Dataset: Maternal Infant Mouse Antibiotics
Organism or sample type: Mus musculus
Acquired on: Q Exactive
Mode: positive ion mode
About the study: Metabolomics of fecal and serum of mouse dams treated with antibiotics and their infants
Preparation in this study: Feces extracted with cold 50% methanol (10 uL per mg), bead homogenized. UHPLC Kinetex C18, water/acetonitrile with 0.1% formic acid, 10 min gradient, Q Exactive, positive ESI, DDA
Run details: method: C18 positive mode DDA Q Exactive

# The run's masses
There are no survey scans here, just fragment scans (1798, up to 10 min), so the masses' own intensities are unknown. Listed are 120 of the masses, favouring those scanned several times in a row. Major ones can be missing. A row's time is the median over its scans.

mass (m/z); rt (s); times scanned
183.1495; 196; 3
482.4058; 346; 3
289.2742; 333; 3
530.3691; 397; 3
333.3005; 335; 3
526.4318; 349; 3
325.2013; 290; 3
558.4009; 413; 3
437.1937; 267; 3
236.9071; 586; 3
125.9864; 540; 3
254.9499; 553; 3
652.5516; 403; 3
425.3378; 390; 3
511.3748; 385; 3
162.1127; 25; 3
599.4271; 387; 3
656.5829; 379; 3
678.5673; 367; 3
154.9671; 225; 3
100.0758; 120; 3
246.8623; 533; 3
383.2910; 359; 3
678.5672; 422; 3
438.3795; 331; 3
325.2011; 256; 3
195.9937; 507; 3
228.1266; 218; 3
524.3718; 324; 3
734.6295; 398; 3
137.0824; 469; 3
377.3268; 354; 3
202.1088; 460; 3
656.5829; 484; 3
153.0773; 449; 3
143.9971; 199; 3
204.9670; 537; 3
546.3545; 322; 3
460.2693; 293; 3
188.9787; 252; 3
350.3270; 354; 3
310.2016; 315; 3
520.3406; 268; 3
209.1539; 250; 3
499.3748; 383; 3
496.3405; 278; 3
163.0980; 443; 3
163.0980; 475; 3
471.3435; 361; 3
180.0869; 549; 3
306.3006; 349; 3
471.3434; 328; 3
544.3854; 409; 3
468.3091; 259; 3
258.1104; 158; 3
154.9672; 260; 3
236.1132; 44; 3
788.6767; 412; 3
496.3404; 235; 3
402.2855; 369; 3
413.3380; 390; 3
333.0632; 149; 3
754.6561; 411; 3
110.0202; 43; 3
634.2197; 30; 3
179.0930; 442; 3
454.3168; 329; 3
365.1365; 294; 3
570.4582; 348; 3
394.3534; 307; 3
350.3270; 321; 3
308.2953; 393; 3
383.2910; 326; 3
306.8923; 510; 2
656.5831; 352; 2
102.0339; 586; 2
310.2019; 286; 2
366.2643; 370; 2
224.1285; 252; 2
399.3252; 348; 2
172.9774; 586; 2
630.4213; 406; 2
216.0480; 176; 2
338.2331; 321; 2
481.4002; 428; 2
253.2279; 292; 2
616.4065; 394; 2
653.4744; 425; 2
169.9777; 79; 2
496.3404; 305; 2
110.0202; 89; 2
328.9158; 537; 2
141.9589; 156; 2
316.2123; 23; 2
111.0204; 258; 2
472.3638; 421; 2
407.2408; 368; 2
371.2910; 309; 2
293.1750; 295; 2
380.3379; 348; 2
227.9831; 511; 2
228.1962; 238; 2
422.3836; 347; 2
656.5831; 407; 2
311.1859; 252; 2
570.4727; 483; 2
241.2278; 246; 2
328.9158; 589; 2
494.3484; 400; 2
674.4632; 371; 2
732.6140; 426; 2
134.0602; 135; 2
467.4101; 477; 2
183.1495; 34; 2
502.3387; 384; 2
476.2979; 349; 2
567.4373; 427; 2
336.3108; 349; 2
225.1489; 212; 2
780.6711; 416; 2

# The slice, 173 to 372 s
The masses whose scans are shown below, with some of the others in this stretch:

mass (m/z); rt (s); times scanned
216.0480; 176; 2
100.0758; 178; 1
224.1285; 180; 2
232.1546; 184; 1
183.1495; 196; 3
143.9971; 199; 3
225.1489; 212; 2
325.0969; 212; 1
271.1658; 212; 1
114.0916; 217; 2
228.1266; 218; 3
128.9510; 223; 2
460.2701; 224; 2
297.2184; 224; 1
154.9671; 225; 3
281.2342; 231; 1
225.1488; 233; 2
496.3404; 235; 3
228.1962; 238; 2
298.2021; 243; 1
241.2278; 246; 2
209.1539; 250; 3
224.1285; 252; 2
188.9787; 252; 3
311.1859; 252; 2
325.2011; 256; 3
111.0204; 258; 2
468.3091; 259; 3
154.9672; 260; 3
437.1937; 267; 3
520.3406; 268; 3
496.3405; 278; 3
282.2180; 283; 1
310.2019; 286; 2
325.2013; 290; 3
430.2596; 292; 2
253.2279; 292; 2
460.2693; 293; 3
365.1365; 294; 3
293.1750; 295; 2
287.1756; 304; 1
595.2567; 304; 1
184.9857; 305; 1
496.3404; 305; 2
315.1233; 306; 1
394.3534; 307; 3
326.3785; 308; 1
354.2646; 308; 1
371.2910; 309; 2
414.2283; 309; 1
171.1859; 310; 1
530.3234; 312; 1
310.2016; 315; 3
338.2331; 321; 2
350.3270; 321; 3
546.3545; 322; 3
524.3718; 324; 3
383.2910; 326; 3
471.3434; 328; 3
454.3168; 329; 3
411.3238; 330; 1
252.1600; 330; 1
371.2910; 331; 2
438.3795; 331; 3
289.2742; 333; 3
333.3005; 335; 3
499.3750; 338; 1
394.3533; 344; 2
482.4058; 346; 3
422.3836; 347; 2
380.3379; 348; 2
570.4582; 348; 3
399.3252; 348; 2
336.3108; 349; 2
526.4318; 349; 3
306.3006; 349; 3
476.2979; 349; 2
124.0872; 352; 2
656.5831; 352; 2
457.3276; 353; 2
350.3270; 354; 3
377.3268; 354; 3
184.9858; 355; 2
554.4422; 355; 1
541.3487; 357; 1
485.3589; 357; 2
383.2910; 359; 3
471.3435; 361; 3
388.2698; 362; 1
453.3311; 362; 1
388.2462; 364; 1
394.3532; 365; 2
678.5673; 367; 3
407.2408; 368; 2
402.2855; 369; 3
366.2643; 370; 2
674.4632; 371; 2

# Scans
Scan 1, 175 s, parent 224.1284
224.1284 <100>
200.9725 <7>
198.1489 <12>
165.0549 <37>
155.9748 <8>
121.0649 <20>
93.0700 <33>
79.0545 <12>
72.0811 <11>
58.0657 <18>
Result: Composition C12H18NO3+; not identified further. Confidence 1.00.
Peak formulas, by exact mass:
  58.0657 C3H8N+
  72.0811 C4H10N+
  79.0545 C6H7+
  93.0700 C7H9+
  121.0649 C8H9O+
  165.0549 C9H9O3+
  224.1284 C12H18NO3+ (precursor)

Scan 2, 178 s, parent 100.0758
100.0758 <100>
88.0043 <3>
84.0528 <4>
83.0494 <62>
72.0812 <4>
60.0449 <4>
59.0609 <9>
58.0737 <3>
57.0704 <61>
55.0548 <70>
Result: Composition C5H10NO+; not identified further. Confidence 1.00.
Peak formulas, by exact mass:
  55.0548 C4H7+
  57.0704 C4H9+
  60.0449 C2H6NO+
  72.0812 C4H10N+
  83.0494 C5H7O+
  100.0758 C5H10NO+ (precursor)

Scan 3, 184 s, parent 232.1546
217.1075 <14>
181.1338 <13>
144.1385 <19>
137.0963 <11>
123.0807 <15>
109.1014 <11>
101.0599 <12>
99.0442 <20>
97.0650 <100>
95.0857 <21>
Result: C11H22NO4+; most likely C11H18O4 as [M+NH4]+. No structure assigned. Confidence 0.94.
Peak formulas, by exact mass:
  95.0857 C7H11+
  97.0650 C6H9O+
  99.0442 C5H7O2+
  101.0599 C5H9O2+
  109.1014 C8H13+
  123.0807 C8H11O+
  137.0963 C9H13O+

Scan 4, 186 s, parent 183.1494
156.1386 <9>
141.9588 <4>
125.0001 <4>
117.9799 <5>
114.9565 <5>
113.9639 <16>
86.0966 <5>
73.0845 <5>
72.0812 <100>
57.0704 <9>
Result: C10H19N2O+; most likely C10H18N2O as [M+H]+. No structure assigned. Confidence 0.95.
Peak formulas, by exact mass:
  57.0704 C4H9+
  72.0812 C4H10N+
  86.0966 C5H12N+
  156.1386 C9H18NO+

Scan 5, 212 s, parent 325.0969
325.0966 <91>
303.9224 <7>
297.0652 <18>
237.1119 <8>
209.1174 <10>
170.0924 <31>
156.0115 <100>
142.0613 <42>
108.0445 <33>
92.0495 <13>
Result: C13H17N4O4S+; most likely C13H16N4O4S as [M+H]+. No structure assigned. Confidence 0.98.
Peak formulas, by exact mass:
  92.0495 C6H6N+
  108.0445 C6H6NO+
  142.0613 C5H8N3O2+
  156.0115 C6H6NO2S+
  170.0924 C7H12N3O2+
  297.0652 C11H13N4O4S+
  325.0966 C13H17N4O4S+ (precursor)
Structure candidates for C13H16N4O4S [M+H]+, most likely first:
  CCOc1nc(NS(=O)(=O)c2ccc(N)cc2)cc(OC)n1 (in silico): 9%
  CCOc1cc(NS(=O)(=O)c2ccc(N)cc2)nc(OC)n1 (in silico): 5%
  CCOc1cc(OC)nc(NS(=O)(=O)c2ccc(N)cc2)n1 (in silico): 3%
  other: 83%

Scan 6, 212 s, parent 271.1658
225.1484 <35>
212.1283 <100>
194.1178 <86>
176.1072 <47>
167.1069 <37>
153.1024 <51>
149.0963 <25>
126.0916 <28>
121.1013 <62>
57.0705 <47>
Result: C13H23N2O4+; most likely C13H19NO4 as [M+NH4]+. No structure assigned. Confidence 0.73.
Peak formulas, by exact mass:
  57.0705 C4H9+
  121.1013 C9H13+
  126.0916 C7H12NO+
  149.0963 C10H13O+
  153.1024 C8H13N2O+
  167.1069 C10H15O2+
  176.1072 C11H14NO+
  194.1178 C11H16NO2+
  212.1283 C11H18NO3+

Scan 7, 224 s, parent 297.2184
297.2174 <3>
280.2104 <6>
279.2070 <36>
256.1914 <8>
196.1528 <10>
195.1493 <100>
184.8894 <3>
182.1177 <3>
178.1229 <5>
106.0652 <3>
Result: Composition C16H29N2O3+; not identified further. Confidence 0.97.
Peak formulas, by exact mass:
  178.1229 C11H16NO+
  195.1493 C11H19N2O+
  256.1914 C14H26NO3+
  279.2070 C16H27N2O2+
  297.2174 C16H29N2O3+ (precursor)

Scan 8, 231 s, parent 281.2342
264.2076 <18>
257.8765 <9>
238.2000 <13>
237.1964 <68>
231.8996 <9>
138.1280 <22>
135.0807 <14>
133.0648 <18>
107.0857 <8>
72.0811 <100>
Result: Ion formula probably C15H29N4O+. Confidence 0.69.
Peak formulas, by exact mass:
  72.0811 C4H10N+
  107.0857 C8H11+
  133.0648 C9H9O+
  135.0807 C9H11O+
  138.1280 C9H16N+
  237.1964 C14H25N2O+
  264.2076 C15H26N3O+

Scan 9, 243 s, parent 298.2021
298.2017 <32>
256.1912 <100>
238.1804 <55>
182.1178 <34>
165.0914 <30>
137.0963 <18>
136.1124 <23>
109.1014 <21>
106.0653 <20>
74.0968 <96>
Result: Composition C16H28NO4+; not identified further. Confidence 0.99.
Peak formulas, by exact mass:
  74.0968 C4H12N+
  106.0653 C7H8N+
  109.1014 C8H13+
  136.1124 C9H14N+
  137.0963 C9H13O+
  165.0914 C10H13O2+
  182.1178 C10H16NO2+
  238.1804 C14H24NO2+
  256.1912 C14H26NO3+
  298.2017 C16H28NO4+ (precursor)

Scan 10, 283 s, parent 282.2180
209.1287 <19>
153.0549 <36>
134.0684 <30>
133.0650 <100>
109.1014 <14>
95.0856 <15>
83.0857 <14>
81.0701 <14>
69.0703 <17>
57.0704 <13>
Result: Fragments with one fitting formula: 109.1014 C8H13+, 95.0856 C7H11+, 83.0857 C6H11+, 81.0701 C6H9+, 69.0703 C5H9+, 57.0704 C4H9+.

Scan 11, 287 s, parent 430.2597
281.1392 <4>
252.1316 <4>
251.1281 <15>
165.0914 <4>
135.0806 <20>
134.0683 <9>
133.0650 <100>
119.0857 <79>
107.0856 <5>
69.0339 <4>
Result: Formula only (level 4): ion C25H36NO5+; adduct uncertain.
Peak formulas, by exact mass:
  107.0856 C8H11+
  119.0857 C9H11+
  133.0650 C9H9O+
  135.0806 C9H11O+
  165.0914 C10H13O2+
  251.1281 C14H19O4+

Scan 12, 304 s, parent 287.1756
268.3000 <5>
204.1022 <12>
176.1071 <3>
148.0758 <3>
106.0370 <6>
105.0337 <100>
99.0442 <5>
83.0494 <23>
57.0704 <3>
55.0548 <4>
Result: Ion formula probably C17H23N2O2+. Confidence 0.60.
Peak formulas, by exact mass:
  55.0548 C4H7+
  83.0494 C5H7O+
  99.0442 C5H7O2+
  105.0337 C7H5O+
  204.1022 C12H14NO2+

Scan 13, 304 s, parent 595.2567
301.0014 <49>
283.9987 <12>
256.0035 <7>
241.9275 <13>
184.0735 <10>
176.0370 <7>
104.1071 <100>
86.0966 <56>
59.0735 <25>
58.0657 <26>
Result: Fragments with one fitting formula: 104.1071 C5H14NO+, 86.0966 C5H12N+, 58.0657 C3H8N+. Often a marker: 104.1071 (choline); isomers are possible.

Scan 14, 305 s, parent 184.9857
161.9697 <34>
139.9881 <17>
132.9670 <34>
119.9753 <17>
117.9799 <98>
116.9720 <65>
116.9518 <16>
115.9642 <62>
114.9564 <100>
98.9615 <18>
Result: Likely inorganic or metal-containing ion. Confidence 0.80.

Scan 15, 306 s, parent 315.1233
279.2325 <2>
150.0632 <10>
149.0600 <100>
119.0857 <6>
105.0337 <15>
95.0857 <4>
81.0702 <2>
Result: [M+H]+ of C18H18O5, probably Diethylene glycol dibenzoate, O=C(OCCOCCOC(=O)c1ccccc1)c1ccccc1. Confidence 0.83.
Peak formulas, by exact mass:
  105.0337 C7H5O+ benzoyl
  119.0857 C9H11+
  149.0600 C9H9O2+
Structure candidates for C18H18O5 [M+H]+, most likely first:
  Diethylene glycol dibenzoate, O=C(OCCOCCOC(=O)c1ccccc1)c1ccccc1: 83%
  other: 17%

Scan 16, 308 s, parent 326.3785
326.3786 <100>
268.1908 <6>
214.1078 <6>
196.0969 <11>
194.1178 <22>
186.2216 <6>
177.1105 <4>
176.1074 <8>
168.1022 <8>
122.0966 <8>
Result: Composition C22H48N+; not identified further. This scan alone may not settle the call.

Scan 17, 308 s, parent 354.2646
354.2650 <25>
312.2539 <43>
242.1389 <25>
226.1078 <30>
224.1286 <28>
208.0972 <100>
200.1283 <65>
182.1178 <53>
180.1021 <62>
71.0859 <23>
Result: C20H36NO4+; most likely C20H35NO4 as [M+H]+. No structure assigned. Confidence 0.75.
Peak formulas, by exact mass:
  71.0859 C5H11+
  180.1021 C10H14NO2+
  182.1178 C10H16NO2+
  200.1283 C10H18NO3+
  224.1286 C12H18NO3+
  226.1078 C11H16NO4+
  242.1389 C12H20NO4+
  312.2539 C18H34NO3+
  354.2650 C20H36NO4+ (precursor)

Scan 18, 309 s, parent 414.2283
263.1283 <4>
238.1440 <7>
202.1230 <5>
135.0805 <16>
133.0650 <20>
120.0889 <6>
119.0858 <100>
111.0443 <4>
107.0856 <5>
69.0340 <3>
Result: C24H32NO5+; most likely C24H28O5 as [M+NH4]+. No structure assigned. Confidence 0.85.
Peak formulas, by exact mass:
  107.0856 C8H11+
  119.0858 C9H11+
  133.0650 C9H9O+
  135.0805 C9H11O+
  202.1230 C13H16NO+
  238.1440 C13H20NO3+

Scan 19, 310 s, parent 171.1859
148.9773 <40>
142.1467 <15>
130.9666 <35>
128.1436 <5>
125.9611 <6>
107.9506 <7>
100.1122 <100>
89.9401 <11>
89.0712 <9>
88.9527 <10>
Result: C10H23N2+; most likely C10H22N2 as [M+H]+. No structure assigned. Confidence 0.84.
Peak formulas, by exact mass:
  100.1122 C6H14N+
  128.1436 C8H18N+

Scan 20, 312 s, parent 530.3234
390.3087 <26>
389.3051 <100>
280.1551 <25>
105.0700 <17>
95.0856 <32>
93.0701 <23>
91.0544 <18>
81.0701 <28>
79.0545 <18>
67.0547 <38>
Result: LPE 22:4, C27H48NO7P, [M+H]+; lysophosphatidylethanolamine by its class-specific fragments.
Peak formulas, by exact mass:
  67.0547 C5H7+
  79.0545 C6H7+
  81.0701 C6H9+
  91.0544 C7H7+
  93.0701 C7H9+
  95.0856 C7H11+
  105.0700 C8H9+
  280.1551 C15H22NO4+
  389.3051 C25H41O3+

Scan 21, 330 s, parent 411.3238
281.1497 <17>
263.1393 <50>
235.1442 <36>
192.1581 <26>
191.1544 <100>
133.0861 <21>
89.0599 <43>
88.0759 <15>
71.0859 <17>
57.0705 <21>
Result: Fragments with one fitting formula: 133.0861 C6H13O3+, 89.0599 C4H9O2+, 88.0759 C4H10NO+, 71.0859 C5H11+, 57.0705 C4H9+. Often a marker: 133.0861 (polyethylene glycol unit), 89.0599 (polyethylene glycol unit); isomers are possible.

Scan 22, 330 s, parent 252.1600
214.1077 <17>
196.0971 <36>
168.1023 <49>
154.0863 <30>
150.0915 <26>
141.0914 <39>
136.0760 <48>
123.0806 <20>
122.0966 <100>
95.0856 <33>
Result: Composition C14H22NO3+; not identified further. Confidence 0.99.
Peak formulas, by exact mass:
  95.0856 C7H11+
  122.0966 C8H12N+
  123.0806 C8H11O+
  136.0760 C8H10NO+
  141.0914 C8H13O2+
  150.0915 C9H12NO+
  154.0863 C8H12NO2+
  168.1023 C9H14NO2+
  196.0971 C10H14NO3+

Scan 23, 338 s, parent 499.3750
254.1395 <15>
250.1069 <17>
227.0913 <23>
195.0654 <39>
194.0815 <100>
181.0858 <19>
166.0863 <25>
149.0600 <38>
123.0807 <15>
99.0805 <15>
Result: Composition C27H51N2O6+; not identified further. This ion alone may not settle the call. Confidence 0.92.
Peak formulas, by exact mass:
  99.0805 C6H11O+
  123.0807 C8H11O+
  149.0600 C9H9O2+
  166.0863 C9H12NO2+
  181.0858 C10H13O3+
  194.0815 C10H12NO3+
  195.0654 C10H11O4+
  227.0913 C11H15O5+
  250.1069 C13H16NO4+
  254.1395 C13H20NO4+

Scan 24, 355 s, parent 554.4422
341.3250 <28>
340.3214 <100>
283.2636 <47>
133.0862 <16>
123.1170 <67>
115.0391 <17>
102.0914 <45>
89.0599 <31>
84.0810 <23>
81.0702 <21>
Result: Composition C32H60NO6+; not identified further. Confidence 0.96. Class: Fatty Acyls.
Peak formulas, by exact mass:
  81.0702 C6H9+
  84.0810 C5H10N+
  102.0914 C5H12NO+
  115.0391 C5H7O3+
  123.1170 C9H15+
  283.2636 C18H35O2+
  340.3214 C21H42NO2+

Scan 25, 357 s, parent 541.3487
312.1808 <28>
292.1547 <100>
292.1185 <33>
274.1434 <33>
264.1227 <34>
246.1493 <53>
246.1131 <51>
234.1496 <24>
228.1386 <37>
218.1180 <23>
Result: C28H49N2O8+; most likely C28H45NO8 as [M+NH4]+. No structure assigned. Confidence 0.74.
Peak formulas, by exact mass:
  218.1180 C13H16NO2+
  228.1386 C15H18NO+
  234.1496 C14H20NO2+
  246.1131 C14H16NO3+
  246.1493 C15H20NO2+
  264.1227 C14H18NO4+
  274.1434 C16H20NO3+
  292.1185 C15H18NO5+
  292.1547 C16H22NO4+
  312.1808 C16H26NO5+

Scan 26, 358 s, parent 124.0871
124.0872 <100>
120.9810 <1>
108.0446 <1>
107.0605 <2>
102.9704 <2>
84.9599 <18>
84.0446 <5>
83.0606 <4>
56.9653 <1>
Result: Ion formula probably C6H10N3+. Possibly formed in the source.

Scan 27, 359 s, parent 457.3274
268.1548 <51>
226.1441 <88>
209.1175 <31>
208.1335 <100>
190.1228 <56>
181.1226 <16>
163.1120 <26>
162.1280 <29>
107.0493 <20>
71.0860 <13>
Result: Ion formula probably C24H45N2O6+. This ion alone may not settle the call. Confidence 0.50.
Peak formulas, by exact mass:
  71.0860 C5H11+
  107.0493 C7H7O+
  162.1280 C11H16N+
  163.1120 C11H15O+
  181.1226 C11H17O2+
  190.1228 C12H16NO+
  208.1335 C12H18NO2+
  209.1175 C12H17O3+
  226.1441 C12H20NO3+
  268.1548 C14H22NO4+

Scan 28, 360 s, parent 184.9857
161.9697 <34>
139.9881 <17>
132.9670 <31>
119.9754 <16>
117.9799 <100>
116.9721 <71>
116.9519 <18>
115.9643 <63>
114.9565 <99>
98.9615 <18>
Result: Likely inorganic or metal-containing ion. Confidence 0.80.

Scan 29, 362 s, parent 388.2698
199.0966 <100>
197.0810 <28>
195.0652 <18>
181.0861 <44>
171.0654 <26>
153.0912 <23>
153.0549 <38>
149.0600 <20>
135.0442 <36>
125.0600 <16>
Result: Ion formula probably C20H38NO6+. This spectrum alone may not be enough to confirm it. Confidence 0.55.
Peak formulas, by exact mass:
  125.0600 C7H9O2+
  135.0442 C8H7O2+
  149.0600 C9H9O2+
  153.0549 C8H9O3+
  153.0912 C9H13O2+
  171.0654 C8H11O4+
  181.0861 C10H13O3+
  195.0652 C10H11O4+
  197.0810 C10H13O4+
  199.0966 C10H15O4+

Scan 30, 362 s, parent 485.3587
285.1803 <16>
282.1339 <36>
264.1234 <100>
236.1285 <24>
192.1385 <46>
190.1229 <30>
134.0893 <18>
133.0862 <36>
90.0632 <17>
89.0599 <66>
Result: Fragments with one fitting formula: 133.0862 C6H13O3+, 89.0599 C4H9O2+. Often a marker: 133.0862 (polyethylene glycol unit), 89.0599 (polyethylene glycol unit); isomers are possible. Tentative formulas, best first: C26H49N2O6+ 0.23.

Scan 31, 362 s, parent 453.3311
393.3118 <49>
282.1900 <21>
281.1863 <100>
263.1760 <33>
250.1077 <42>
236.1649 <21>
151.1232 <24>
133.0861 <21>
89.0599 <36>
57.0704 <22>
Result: Fragments with one fitting formula: 151.1232 C9H15N2+, 133.0861 C6H13O3+, 89.0599 C4H9O2+, 57.0704 C4H9+. Often a marker: 133.0861 (polyethylene glycol unit), 89.0599 (polyethylene glycol unit); isomers are possible.

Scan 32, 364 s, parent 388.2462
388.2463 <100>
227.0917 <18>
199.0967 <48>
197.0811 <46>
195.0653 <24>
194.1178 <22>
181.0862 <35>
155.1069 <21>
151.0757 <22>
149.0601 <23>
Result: Fragments with one fitting formula: 155.1069 C9H15O2+, 151.0757 C9H11O2+.

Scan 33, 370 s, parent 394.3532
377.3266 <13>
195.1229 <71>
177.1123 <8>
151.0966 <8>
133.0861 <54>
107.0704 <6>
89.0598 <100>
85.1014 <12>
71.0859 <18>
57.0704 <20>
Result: C21H48NO5+; most likely C21H44O5 as [M+NH4]+. No structure assigned. Confidence 0.99. Class: Organooxygen compounds.
Peak formulas, by exact mass:
  57.0704 C4H9+
  71.0859 C5H11+
  85.1014 C6H13+
  107.0704 C4H11O3+
  151.0966 C6H15O4+
  195.1229 C8H19O5+
  377.3266 C21H45O5+

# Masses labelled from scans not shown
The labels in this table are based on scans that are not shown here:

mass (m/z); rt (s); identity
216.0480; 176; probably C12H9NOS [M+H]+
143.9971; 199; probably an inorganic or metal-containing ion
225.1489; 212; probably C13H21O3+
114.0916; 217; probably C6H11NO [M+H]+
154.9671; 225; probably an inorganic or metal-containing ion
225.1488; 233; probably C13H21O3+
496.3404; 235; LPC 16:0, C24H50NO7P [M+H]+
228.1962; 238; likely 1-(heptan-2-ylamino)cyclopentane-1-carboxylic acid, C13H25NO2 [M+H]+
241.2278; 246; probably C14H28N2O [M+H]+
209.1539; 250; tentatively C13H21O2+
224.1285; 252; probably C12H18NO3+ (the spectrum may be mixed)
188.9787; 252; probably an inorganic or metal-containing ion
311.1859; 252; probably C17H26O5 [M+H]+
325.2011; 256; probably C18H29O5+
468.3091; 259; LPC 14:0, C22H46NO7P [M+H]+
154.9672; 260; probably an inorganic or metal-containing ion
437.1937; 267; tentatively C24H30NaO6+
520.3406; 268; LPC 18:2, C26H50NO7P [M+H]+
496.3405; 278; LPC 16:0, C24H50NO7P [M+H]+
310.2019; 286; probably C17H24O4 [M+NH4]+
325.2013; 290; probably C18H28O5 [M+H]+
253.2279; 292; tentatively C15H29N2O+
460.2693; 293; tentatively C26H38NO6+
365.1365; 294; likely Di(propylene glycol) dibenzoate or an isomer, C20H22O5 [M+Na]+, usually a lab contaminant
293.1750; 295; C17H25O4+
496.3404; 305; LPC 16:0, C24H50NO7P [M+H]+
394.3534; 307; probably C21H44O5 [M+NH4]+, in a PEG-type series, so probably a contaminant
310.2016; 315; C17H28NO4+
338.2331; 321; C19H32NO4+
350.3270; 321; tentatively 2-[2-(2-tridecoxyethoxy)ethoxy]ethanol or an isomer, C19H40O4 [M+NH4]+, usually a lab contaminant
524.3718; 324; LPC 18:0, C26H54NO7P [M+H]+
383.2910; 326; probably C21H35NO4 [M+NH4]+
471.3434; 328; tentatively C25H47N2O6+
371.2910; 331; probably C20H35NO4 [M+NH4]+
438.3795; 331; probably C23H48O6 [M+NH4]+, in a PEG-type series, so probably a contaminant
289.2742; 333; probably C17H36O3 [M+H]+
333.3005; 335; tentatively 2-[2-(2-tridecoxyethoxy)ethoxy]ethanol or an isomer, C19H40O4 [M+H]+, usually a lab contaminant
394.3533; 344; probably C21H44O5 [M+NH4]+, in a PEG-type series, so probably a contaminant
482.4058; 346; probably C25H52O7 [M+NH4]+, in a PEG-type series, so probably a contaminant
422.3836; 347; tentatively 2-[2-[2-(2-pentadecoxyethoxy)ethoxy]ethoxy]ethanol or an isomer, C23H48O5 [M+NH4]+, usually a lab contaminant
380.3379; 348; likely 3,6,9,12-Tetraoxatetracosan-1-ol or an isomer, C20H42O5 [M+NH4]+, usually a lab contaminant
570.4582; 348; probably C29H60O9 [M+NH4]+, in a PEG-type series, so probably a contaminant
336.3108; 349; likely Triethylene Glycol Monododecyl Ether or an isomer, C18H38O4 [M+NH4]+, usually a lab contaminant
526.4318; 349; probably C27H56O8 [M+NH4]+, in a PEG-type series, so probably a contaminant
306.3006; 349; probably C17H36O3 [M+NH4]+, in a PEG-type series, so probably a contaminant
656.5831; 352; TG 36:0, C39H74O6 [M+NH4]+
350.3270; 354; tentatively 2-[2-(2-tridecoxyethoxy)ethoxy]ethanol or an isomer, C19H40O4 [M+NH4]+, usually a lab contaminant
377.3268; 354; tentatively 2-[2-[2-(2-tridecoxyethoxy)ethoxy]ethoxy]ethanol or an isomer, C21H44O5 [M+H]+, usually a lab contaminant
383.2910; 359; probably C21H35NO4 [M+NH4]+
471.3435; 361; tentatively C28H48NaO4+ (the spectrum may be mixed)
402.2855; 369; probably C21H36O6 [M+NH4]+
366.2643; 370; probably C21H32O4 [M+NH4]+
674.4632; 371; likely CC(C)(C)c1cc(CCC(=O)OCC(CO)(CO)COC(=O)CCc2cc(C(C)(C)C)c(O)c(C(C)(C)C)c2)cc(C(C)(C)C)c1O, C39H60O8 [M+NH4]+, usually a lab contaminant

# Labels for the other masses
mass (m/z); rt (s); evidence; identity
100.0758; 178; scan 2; C5H10NO+
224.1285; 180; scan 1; C12H18NO3+
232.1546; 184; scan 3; probably C11H18O4 [M+NH4]+
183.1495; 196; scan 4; probably C10H18N2O [M+H]+
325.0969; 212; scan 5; probably C13H16N4O4S [M+H]+
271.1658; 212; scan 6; probably C13H19NO4 [M+NH4]+
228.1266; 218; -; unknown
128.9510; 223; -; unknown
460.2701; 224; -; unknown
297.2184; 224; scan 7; C16H29N2O3+
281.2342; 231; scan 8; tentatively C15H29N4O+
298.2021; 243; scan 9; C16H28NO4+
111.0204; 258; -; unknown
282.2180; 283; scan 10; unknown
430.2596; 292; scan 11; C25H36NO5+
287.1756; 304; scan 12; tentatively C17H23N2O2+
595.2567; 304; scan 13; unknown
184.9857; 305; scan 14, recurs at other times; probably an inorganic or metal-containing ion (perhaps background, or a peak's tail)
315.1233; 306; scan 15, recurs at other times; likely Diethylene glycol dibenzoate, C18H18O5 [M+H]+, usually a lab contaminant (perhaps background, or a peak's tail)
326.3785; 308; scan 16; probably C22H48N+
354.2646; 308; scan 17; probably C20H35NO4 [M+H]+
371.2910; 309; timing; probably [M+NH4]+ of the molecule that gives 354.2646 (C20H35NO4)
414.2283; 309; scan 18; probably C24H28O5 [M+NH4]+
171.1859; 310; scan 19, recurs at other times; probably C10H22N2 [M+H]+ (perhaps background, or a peak's tail)
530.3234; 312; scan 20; LPE 22:4, C27H48NO7P [M+H]+
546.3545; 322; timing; probably [M+Na]+ of the molecule that gives 524.3718 (LPC 18:0)
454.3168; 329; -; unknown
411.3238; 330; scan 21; unknown
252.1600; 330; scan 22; C14H22NO3+
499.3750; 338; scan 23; probably C27H51N2O6+
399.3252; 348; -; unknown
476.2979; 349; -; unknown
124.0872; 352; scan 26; tentatively C6H10N3+
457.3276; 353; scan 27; tentatively C24H45N2O6+
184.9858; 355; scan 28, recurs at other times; probably an inorganic or metal-containing ion (perhaps background, or a peak's tail)
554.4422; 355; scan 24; C32H60NO6+
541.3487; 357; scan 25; probably C28H45NO8 [M+NH4]+
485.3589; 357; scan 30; unknown
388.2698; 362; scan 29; tentatively C20H38NO6+
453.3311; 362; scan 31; unknown
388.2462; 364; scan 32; unknown
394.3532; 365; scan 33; probably C21H44O5 [M+NH4]+, in a PEG-type series, so probably a contaminant
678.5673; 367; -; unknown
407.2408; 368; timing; probably [M+Na]+ of the molecule that gives 402.2855 (C21H36O6)

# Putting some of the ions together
- At 308 s, 2 masses probably come from one molecule, C20H35NO4: 354.2646 [M+H]+ and 371.2910 [M+NH4]+.
- At 324 s, 2 masses probably come from one molecule, LPC 18:0 (C26H54NO7P): 524.3718 [M+H]+ and 546.3545 [M+Na]+.
- At 369 s, 2 masses probably come from one molecule, C21H36O6: 402.2855 [M+NH4]+ and 407.2408 [M+Na]+.